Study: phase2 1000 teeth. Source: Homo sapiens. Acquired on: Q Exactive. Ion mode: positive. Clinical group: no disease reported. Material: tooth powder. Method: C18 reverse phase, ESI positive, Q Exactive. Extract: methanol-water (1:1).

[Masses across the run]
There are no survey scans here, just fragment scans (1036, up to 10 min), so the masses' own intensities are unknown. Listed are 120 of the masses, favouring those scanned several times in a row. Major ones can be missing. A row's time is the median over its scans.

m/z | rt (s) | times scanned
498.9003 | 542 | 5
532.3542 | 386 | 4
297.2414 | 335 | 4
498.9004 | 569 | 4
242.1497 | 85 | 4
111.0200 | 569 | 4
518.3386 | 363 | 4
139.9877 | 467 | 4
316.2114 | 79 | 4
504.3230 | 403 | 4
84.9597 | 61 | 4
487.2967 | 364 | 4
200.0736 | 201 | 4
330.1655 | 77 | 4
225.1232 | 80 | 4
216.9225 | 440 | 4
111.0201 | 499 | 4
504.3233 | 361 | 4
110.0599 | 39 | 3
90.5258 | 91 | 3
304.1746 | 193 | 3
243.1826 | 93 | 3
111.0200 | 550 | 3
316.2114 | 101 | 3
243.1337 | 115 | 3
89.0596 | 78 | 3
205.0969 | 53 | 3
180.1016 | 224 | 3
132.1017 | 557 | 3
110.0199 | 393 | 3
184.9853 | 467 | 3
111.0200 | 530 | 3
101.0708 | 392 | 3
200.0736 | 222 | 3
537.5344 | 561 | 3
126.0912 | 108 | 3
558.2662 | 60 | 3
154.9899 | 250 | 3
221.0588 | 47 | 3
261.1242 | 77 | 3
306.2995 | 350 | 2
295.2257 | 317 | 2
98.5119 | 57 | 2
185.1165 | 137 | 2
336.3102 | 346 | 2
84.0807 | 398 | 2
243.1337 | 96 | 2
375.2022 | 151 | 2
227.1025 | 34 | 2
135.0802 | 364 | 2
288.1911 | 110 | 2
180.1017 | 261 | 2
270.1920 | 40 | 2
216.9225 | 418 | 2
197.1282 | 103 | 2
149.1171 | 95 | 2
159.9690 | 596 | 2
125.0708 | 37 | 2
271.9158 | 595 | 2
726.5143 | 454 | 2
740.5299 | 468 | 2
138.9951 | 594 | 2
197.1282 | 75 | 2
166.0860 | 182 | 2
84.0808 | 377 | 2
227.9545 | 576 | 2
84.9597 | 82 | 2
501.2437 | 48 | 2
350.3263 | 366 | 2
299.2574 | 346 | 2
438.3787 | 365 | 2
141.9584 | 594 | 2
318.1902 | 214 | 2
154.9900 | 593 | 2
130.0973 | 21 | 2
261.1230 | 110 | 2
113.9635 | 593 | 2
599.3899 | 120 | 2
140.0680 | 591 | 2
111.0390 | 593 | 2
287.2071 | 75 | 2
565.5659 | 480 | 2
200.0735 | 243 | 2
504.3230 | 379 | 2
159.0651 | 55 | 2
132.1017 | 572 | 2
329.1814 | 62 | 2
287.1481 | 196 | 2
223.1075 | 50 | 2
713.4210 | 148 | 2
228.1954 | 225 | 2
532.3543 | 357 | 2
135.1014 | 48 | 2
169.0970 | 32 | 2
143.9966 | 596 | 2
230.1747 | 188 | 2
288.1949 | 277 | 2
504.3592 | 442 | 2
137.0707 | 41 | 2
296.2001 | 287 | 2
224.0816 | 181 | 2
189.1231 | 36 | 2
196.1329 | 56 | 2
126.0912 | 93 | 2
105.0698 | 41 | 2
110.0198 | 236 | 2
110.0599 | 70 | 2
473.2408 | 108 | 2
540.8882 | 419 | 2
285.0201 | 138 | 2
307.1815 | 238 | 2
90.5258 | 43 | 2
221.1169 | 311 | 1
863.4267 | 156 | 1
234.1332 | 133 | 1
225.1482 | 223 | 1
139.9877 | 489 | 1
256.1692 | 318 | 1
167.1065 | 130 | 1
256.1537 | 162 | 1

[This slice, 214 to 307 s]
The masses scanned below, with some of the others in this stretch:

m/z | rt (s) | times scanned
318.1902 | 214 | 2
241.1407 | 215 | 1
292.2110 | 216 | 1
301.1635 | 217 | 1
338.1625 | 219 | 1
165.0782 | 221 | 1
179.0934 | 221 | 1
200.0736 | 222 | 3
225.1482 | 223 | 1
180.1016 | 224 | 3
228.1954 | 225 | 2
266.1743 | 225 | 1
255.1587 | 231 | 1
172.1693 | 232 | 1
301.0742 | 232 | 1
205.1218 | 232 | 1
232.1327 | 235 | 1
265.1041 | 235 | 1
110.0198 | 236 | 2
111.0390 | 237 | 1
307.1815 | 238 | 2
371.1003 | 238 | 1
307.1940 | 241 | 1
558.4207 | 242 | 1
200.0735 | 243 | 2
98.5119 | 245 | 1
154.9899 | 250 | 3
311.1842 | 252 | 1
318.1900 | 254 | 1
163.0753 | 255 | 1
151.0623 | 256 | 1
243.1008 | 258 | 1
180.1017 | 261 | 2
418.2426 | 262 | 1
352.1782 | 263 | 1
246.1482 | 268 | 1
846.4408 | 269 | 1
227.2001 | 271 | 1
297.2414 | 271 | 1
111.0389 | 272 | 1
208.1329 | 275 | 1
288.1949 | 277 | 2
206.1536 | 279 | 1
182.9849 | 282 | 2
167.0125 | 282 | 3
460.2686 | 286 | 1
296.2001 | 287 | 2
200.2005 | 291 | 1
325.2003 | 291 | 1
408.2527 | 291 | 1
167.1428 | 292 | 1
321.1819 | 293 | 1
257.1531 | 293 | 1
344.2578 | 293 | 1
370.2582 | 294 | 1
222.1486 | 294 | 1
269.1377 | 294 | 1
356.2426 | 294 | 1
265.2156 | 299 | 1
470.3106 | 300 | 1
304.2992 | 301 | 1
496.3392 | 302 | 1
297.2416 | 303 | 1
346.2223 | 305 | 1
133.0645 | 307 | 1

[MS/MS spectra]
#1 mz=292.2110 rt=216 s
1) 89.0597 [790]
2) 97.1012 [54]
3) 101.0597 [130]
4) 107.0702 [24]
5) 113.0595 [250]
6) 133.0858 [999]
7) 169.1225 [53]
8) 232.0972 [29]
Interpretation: Ion formula probably C14H30NO5+. Estimated probability 0.66.
Annotated peaks: 133.0858 = C6H13O3+; 113.0595 = C6H9O2+; 101.0597 = C5H9O2+; 97.1012 = C7H13+; 89.0597 = C4H9O2+

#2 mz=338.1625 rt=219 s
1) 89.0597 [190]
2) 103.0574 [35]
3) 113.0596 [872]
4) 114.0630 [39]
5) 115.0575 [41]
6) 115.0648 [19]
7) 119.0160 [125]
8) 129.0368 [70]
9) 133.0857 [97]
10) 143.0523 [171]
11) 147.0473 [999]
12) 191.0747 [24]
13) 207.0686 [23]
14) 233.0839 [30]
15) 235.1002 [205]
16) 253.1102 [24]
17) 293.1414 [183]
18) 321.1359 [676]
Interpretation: The ion is C14H28NO6S+. Estimated probability 0.92.
Annotated peaks: 321.1359 = C14H25O6S+; 293.1414 = C13H25O5S+; 235.1002 = C10H19O4S+; 147.0473 = C6H11O2S+; 143.0523 = C7H11OS+; 133.0857 = C6H13O3+; 129.0368 = C6H9OS+; 119.0160 = C4H7O2S+; 115.0575 = C6H11S+; 113.0596 = C6H9O2+; 89.0597 = C4H9O2+

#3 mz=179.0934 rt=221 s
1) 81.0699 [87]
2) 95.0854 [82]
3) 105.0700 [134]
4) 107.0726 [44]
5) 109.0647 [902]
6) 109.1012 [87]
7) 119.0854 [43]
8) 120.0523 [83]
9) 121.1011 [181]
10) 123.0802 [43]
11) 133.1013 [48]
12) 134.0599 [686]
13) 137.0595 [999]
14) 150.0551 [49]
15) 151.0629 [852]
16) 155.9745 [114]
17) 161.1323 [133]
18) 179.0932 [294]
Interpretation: Precursor loses C2H4 to 151.0629. Small ions: 121.1011 C9H13+, 109.1012 C8H13+, 109.0647 C7H9O+, 105.0700 C8H9+. No confident formula. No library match.

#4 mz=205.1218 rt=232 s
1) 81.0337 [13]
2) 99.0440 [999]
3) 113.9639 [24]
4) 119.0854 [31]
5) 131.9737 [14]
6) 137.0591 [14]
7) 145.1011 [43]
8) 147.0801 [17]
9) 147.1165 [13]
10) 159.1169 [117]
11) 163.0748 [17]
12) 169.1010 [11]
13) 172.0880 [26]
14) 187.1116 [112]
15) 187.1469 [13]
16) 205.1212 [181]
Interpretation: The ion is C13H17O2+. Estimated probability 1.00.
Annotated peaks: 205.1212 = C13H17O2+ precursor; 187.1116 = C13H15O+; 159.1169 = C12H15+; 145.1011 = C11H13+; 99.0440 = C5H7O2+

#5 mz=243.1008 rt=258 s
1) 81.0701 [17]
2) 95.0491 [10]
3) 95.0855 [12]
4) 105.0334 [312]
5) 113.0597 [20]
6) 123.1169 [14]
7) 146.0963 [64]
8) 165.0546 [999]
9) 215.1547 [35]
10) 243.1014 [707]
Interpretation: The ion is C15H15O3+. Estimated probability 1.00. Likely class: Benzene and substituted derivatives.
Annotated peaks: 243.1014 = C15H15O3+ precursor; 165.0546 = C9H9O3+; 105.0334 = C7H5O+

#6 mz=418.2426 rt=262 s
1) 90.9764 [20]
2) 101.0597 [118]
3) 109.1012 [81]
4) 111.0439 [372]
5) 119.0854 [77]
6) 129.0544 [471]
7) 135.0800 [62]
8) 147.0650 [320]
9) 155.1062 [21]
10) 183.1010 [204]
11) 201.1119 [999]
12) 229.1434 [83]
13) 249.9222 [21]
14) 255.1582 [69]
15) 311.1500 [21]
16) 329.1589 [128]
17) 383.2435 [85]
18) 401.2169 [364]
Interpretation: The ion is C20H36NO8+. Estimated probability 1.00.
Annotated peaks: 401.2169 = C20H33O8+; 329.1589 = C16H25O7+; 255.1582 = C14H23O4+; 229.1434 = C12H21O4+; 201.1119 = C10H17O4+; 183.1010 = C10H15O3+; 147.0650 = C6H11O4+; 135.0800 = C9H11O+; 129.0544 = C6H9O3+; 119.0854 = C9H11+; 111.0439 = C6H7O2+; 109.1012 = C8H13+; 101.0597 = C5H9O2+

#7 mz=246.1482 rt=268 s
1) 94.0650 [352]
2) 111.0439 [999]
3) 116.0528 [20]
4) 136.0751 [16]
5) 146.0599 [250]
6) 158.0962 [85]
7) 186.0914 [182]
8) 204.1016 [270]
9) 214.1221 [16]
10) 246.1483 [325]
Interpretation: Ion C15H20NO2+, likely [M+H]+ of C15H19NO2; structure open. Estimated probability 0.82.
Annotated peaks: 246.1483 = C15H20NO2+ precursor; 204.1016 = C12H14NO2+; 186.0914 = C12H12NO+; 158.0962 = C11H12N+; 146.0599 = C9H8NO+; 111.0439 = C6H7O2+; 94.0650 = C6H8N+

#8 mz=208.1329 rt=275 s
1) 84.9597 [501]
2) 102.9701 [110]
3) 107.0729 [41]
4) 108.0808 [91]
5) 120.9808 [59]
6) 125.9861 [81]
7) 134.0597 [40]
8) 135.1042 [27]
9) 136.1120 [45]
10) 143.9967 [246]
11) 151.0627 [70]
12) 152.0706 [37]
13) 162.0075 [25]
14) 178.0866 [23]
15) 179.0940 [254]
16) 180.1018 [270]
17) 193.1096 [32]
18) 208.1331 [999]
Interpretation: The ion is C12H18NO2+. A better scan would help confirm this.

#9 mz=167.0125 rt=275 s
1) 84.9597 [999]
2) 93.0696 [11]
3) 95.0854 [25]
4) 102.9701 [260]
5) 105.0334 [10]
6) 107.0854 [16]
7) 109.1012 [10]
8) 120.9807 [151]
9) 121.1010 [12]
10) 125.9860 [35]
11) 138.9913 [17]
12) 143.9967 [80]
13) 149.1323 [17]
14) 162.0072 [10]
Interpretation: Likely inorganic or metal-containing ion. Estimated probability 0.80.

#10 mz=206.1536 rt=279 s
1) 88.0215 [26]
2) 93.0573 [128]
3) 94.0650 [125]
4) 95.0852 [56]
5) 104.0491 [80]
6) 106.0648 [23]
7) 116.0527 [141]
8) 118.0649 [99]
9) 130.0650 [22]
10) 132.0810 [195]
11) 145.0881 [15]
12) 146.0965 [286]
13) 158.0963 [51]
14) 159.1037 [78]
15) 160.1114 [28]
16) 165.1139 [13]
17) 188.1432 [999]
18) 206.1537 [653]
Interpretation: Ion C13H20NO+, likely [M+H]+ of C13H19NO; structure open. Estimated probability 0.97.
Annotated peaks: 206.1537 = C13H20NO+ precursor; 188.1432 = C13H18N+; 158.0963 = C11H12N+; 146.0965 = C10H12N+; 132.0810 = C9H10N+; 118.0649 = C8H8N+; 104.0491 = C7H6N+; 95.0852 = C7H11+; 94.0650 = C6H8N+; 93.0573 = C6H7N+•

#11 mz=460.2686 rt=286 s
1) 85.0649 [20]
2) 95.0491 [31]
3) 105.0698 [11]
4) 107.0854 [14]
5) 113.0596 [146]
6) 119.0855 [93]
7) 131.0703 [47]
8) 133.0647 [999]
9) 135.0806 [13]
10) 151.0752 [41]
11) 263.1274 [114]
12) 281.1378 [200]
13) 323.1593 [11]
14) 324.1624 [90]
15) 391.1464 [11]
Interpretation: Ion formula probably C26H38NO6+. Estimated probability 0.84.
Annotated peaks: 281.1378 = C15H21O5+; 263.1274 = C15H19O4+; 151.0752 = C9H11O2+; 133.0647 = C9H9O+; 131.0703 = C6H11O3+; 119.0855 = C9H11+; 113.0596 = C6H9O2+

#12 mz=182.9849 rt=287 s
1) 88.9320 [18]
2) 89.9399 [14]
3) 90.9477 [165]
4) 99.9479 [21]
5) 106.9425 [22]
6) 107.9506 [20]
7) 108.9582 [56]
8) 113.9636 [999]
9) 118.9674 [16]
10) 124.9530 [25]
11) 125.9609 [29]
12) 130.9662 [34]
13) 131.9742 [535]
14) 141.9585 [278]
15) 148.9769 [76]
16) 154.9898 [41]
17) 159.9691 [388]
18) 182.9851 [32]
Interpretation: Likely inorganic or metal-containing ion. Estimated probability 0.80.

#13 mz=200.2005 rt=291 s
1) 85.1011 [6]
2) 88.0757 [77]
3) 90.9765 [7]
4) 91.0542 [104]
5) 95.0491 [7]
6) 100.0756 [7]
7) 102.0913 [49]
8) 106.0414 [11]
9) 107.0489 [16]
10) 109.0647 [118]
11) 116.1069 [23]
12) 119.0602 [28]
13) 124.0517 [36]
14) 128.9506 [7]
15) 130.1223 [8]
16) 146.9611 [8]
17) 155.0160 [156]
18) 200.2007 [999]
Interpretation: Ion C12H26NO+, likely [M+H]+ of C12H25NO; structure open.

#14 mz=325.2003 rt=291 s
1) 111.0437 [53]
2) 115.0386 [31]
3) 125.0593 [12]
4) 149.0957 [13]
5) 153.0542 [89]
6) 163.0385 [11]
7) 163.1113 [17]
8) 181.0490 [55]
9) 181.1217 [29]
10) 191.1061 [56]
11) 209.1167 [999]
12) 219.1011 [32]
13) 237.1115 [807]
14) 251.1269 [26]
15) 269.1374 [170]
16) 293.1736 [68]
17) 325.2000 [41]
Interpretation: Ion C18H29O5+, likely [M+H]+ of C18H28O5; structure open. Estimated probability 0.84.
Annotated peaks: 325.2000 = C18H29O5+ precursor; 293.1736 = C17H25O4+; 269.1374 = C14H21O5+; 237.1115 = C13H17O4+; 209.1167 = C12H17O3+; 191.1061 = C12H15O2+; 181.0490 = C9H9O4+; 153.0542 = C8H9O3+; 111.0437 = C6H7O2+

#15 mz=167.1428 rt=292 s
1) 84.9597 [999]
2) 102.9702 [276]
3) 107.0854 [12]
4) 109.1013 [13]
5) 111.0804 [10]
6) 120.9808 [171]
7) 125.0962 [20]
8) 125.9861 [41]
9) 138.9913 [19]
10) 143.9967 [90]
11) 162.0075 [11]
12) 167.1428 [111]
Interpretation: The ion is C11H19O+. A better scan would help confirm this. Much of the strong signal is not assigned to this ion.

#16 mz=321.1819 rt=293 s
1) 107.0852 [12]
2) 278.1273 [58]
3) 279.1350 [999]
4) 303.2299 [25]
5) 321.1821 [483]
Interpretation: Ion C18H21N6+, likely [M+H]+ of C18H20N6; structure open. A better scan would help confirm this. Estimated probability 0.71.
Annotated peaks: 321.1821 = C18H21N6+ precursor; 279.1350 = C15H15N6+

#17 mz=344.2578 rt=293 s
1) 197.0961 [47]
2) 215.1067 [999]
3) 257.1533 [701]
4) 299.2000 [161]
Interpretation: Ion formula probably C22H34NO2+. Estimated probability 0.81.
Annotated peaks: 299.2000 = C20H27O2+; 257.1533 = C17H21O2+; 215.1067 = C14H15O2+

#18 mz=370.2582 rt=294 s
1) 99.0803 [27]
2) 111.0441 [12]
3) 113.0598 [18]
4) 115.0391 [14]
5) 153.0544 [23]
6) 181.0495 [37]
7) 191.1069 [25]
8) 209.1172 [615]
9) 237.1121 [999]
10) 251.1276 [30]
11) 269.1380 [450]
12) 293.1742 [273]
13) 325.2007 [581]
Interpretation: Ion formula probably C20H36NO5+. Estimated probability 0.58.
Annotated peaks: 325.2007 = C18H29O5+; 293.1742 = C17H25O4+; 269.1380 = C14H21O5+; 209.1172 = C12H17O3+

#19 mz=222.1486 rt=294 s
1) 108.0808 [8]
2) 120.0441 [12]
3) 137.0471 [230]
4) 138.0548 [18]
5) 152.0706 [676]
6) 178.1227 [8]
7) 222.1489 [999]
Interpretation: The ion is C13H20NO2+. Estimated probability 1.00. Likely class: Benzene and substituted derivatives.
Annotated peaks: 222.1489 = C13H20NO2+ precursor; 152.0706 = C8H10NO2+; 137.0471 = C7H7NO2+•

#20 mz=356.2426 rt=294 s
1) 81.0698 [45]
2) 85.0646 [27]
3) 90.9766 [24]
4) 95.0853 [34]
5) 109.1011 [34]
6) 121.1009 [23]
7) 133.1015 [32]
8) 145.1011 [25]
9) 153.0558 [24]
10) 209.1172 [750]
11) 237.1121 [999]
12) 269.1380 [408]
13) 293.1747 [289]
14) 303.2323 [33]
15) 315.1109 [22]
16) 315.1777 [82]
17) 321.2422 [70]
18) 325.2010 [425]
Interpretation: Ion C19H34NO5+, likely [M+NH4]+ of C19H30O5; structure open. A better scan would help confirm this. Estimated probability 0.71.
Annotated peaks: 325.2010 = C18H29O5+; 293.1747 = C17H25O4+; 269.1380 = C14H21O5+; 209.1172 = C12H17O3+; 81.0698 = C6H9+

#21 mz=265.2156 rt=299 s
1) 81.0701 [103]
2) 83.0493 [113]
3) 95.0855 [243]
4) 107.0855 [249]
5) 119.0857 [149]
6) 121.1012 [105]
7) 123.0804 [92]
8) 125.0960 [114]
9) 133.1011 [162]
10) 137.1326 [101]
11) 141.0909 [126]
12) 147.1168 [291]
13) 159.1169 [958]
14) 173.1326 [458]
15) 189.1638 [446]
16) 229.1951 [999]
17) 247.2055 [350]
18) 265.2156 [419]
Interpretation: The ion is C17H29O2+. Estimated probability 0.99.
Annotated peaks: 265.2156 = C17H29O2+ precursor; 247.2055 = C17H27O+; 229.1951 = C17H25+; 189.1638 = C14H21+; 147.1168 = C11H15+; 141.0909 = C8H13O2+; 137.1326 = C10H17+; 133.1011 = C10H13+; 125.0960 = C8H13O+; 123.0804 = C8H11O+; 121.1012 = C9H13+; 119.0857 = C9H11+; 107.0855 = C8H11+; 95.0855 = C7H11+; 83.0493 = C5H7O+; 81.0701 = C6H9+

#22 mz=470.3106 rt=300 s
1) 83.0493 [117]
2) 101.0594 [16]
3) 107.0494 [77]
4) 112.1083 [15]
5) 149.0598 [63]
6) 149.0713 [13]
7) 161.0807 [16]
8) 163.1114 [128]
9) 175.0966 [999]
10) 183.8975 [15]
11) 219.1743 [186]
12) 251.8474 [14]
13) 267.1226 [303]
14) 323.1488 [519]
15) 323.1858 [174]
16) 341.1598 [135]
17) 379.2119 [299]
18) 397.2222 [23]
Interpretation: Ion C25H44NO7+, likely [M+NH4]+ of C25H40O7; structure open. Estimated probability 0.84.
Annotated peaks: 341.1598 = C17H25O7+; 323.1858 = C18H27O5+; 267.1226 = C14H19O5+; 219.1743 = C15H23O+; 175.0966 = C8H15O4+; 163.1114 = C11H15O+; 149.0598 = C9H9O2+; 107.0494 = C7H7O+; 83.0493 = C5H7O+
Structure candidates for C25H40O7 [M+NH4]+, most likely first: CCC(=O)OCC(CO)(CO)COC(=O)CCc1cc(C(C)(C)C)c(O)c(C(C)(C)C)c1 (in silico): 20%; other: 80%

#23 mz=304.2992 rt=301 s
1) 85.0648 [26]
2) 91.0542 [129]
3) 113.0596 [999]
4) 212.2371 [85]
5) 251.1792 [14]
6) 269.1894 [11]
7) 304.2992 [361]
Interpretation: The ion is C21H38N+. Much of the strong signal is not assigned to this ion.

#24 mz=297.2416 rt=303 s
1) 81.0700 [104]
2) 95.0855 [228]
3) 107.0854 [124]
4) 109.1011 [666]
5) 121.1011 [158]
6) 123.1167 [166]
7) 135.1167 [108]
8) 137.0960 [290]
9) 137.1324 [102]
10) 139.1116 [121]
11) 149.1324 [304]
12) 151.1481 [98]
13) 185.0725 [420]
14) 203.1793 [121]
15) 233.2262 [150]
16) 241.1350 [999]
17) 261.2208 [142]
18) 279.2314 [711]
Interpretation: Ion C18H33O3+, likely [M+H]+ of C18H32O3; structure open. Estimated probability 0.76.
Annotated peaks: 279.2314 = C18H31O2+; 261.2208 = C18H29O+; 233.2262 = C17H29+; 203.1793 = C15H23+; 151.1481 = C11H19+; 149.1324 = C11H17+; 139.1116 = C9H15O+; 137.1324 = C10H17+; 137.0960 = C9H13O+; 135.1167 = C10H15+; 123.1167 = C9H15+; 121.1011 = C9H13+; 109.1011 = C8H13+; 107.0854 = C8H11+; 95.0855 = C7H11+; 81.0700 = C6H9+

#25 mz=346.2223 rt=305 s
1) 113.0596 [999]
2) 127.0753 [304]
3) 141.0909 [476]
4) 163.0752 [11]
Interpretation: Ion C17H32NO6+, likely [M+NH4]+ of C17H28O6; structure open. Estimated probability 0.90.
Annotated peaks: 141.0909 = C8H13O2+; 127.0753 = C7H11O2+; 113.0596 = C6H9O2+

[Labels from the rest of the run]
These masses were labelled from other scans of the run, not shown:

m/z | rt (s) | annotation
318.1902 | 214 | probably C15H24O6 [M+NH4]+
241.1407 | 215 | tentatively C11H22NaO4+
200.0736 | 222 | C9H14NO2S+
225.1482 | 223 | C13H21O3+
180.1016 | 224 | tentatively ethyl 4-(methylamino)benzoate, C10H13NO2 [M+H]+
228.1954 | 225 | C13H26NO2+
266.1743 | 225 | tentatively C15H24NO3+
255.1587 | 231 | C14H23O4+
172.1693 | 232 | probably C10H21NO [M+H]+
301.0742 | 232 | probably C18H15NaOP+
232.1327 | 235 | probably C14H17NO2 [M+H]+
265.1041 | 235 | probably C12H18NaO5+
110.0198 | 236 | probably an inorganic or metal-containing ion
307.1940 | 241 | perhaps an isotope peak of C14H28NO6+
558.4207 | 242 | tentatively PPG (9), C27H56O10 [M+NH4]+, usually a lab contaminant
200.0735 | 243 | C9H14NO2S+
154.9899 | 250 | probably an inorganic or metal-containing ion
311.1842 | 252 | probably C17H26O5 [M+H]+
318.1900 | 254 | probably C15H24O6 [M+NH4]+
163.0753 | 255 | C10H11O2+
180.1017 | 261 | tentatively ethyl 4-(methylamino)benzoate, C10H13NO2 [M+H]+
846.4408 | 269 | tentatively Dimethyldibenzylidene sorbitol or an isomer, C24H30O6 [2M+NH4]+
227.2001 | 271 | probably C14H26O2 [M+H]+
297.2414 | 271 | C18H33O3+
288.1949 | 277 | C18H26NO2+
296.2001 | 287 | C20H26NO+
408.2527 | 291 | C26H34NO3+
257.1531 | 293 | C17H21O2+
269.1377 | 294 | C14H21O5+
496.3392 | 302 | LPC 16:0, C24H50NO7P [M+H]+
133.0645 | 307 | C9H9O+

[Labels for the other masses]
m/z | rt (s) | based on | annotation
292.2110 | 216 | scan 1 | tentatively C14H30NO5+
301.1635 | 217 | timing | probably [M+H]+ of the molecule that gives 318.1902 (C15H24O6)
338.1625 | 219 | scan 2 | C14H28NO6S+
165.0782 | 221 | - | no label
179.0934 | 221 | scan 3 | no label
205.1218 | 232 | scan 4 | C13H17O2+
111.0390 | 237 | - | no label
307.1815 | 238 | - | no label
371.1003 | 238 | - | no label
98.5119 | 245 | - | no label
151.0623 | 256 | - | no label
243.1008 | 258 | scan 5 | C15H15O3+
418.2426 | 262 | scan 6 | C20H36NO8+
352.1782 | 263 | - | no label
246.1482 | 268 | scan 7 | probably C15H19NO2 [M+H]+
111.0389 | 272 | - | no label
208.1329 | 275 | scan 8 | probably C12H18NO2+
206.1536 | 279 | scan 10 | probably C13H19NO [M+H]+
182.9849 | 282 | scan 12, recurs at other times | probably an inorganic or metal-containing ion (perhaps background, or a peak's tail)
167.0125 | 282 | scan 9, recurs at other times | probably an inorganic or metal-containing ion (perhaps background, or a peak's tail)
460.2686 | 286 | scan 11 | tentatively C26H38NO6+
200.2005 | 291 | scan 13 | probably C12H25NO [M+H]+
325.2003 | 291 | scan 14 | probably C18H28O5 [M+H]+
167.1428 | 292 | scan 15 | probably C11H19O+ (the spectrum may be mixed)
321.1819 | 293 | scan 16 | probably C18H20N6 [M+H]+
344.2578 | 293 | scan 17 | tentatively C22H34NO2+
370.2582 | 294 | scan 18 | tentatively C20H36NO5+
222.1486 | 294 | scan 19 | C13H20NO2+
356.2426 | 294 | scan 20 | probably C19H30O5 [M+NH4]+
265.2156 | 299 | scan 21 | C17H29O2+
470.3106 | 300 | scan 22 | probably C25H40O7 [M+NH4]+
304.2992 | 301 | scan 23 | probably C21H38N+ (the spectrum may be mixed)
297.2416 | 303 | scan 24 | probably C18H32O3 [M+H]+
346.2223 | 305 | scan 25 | probably C17H28O6 [M+NH4]+

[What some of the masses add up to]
- At 214 s, 2 masses probably come from one molecule, C15H24O6: 318.1902 [M+NH4]+ and 301.1635 [M+H]+.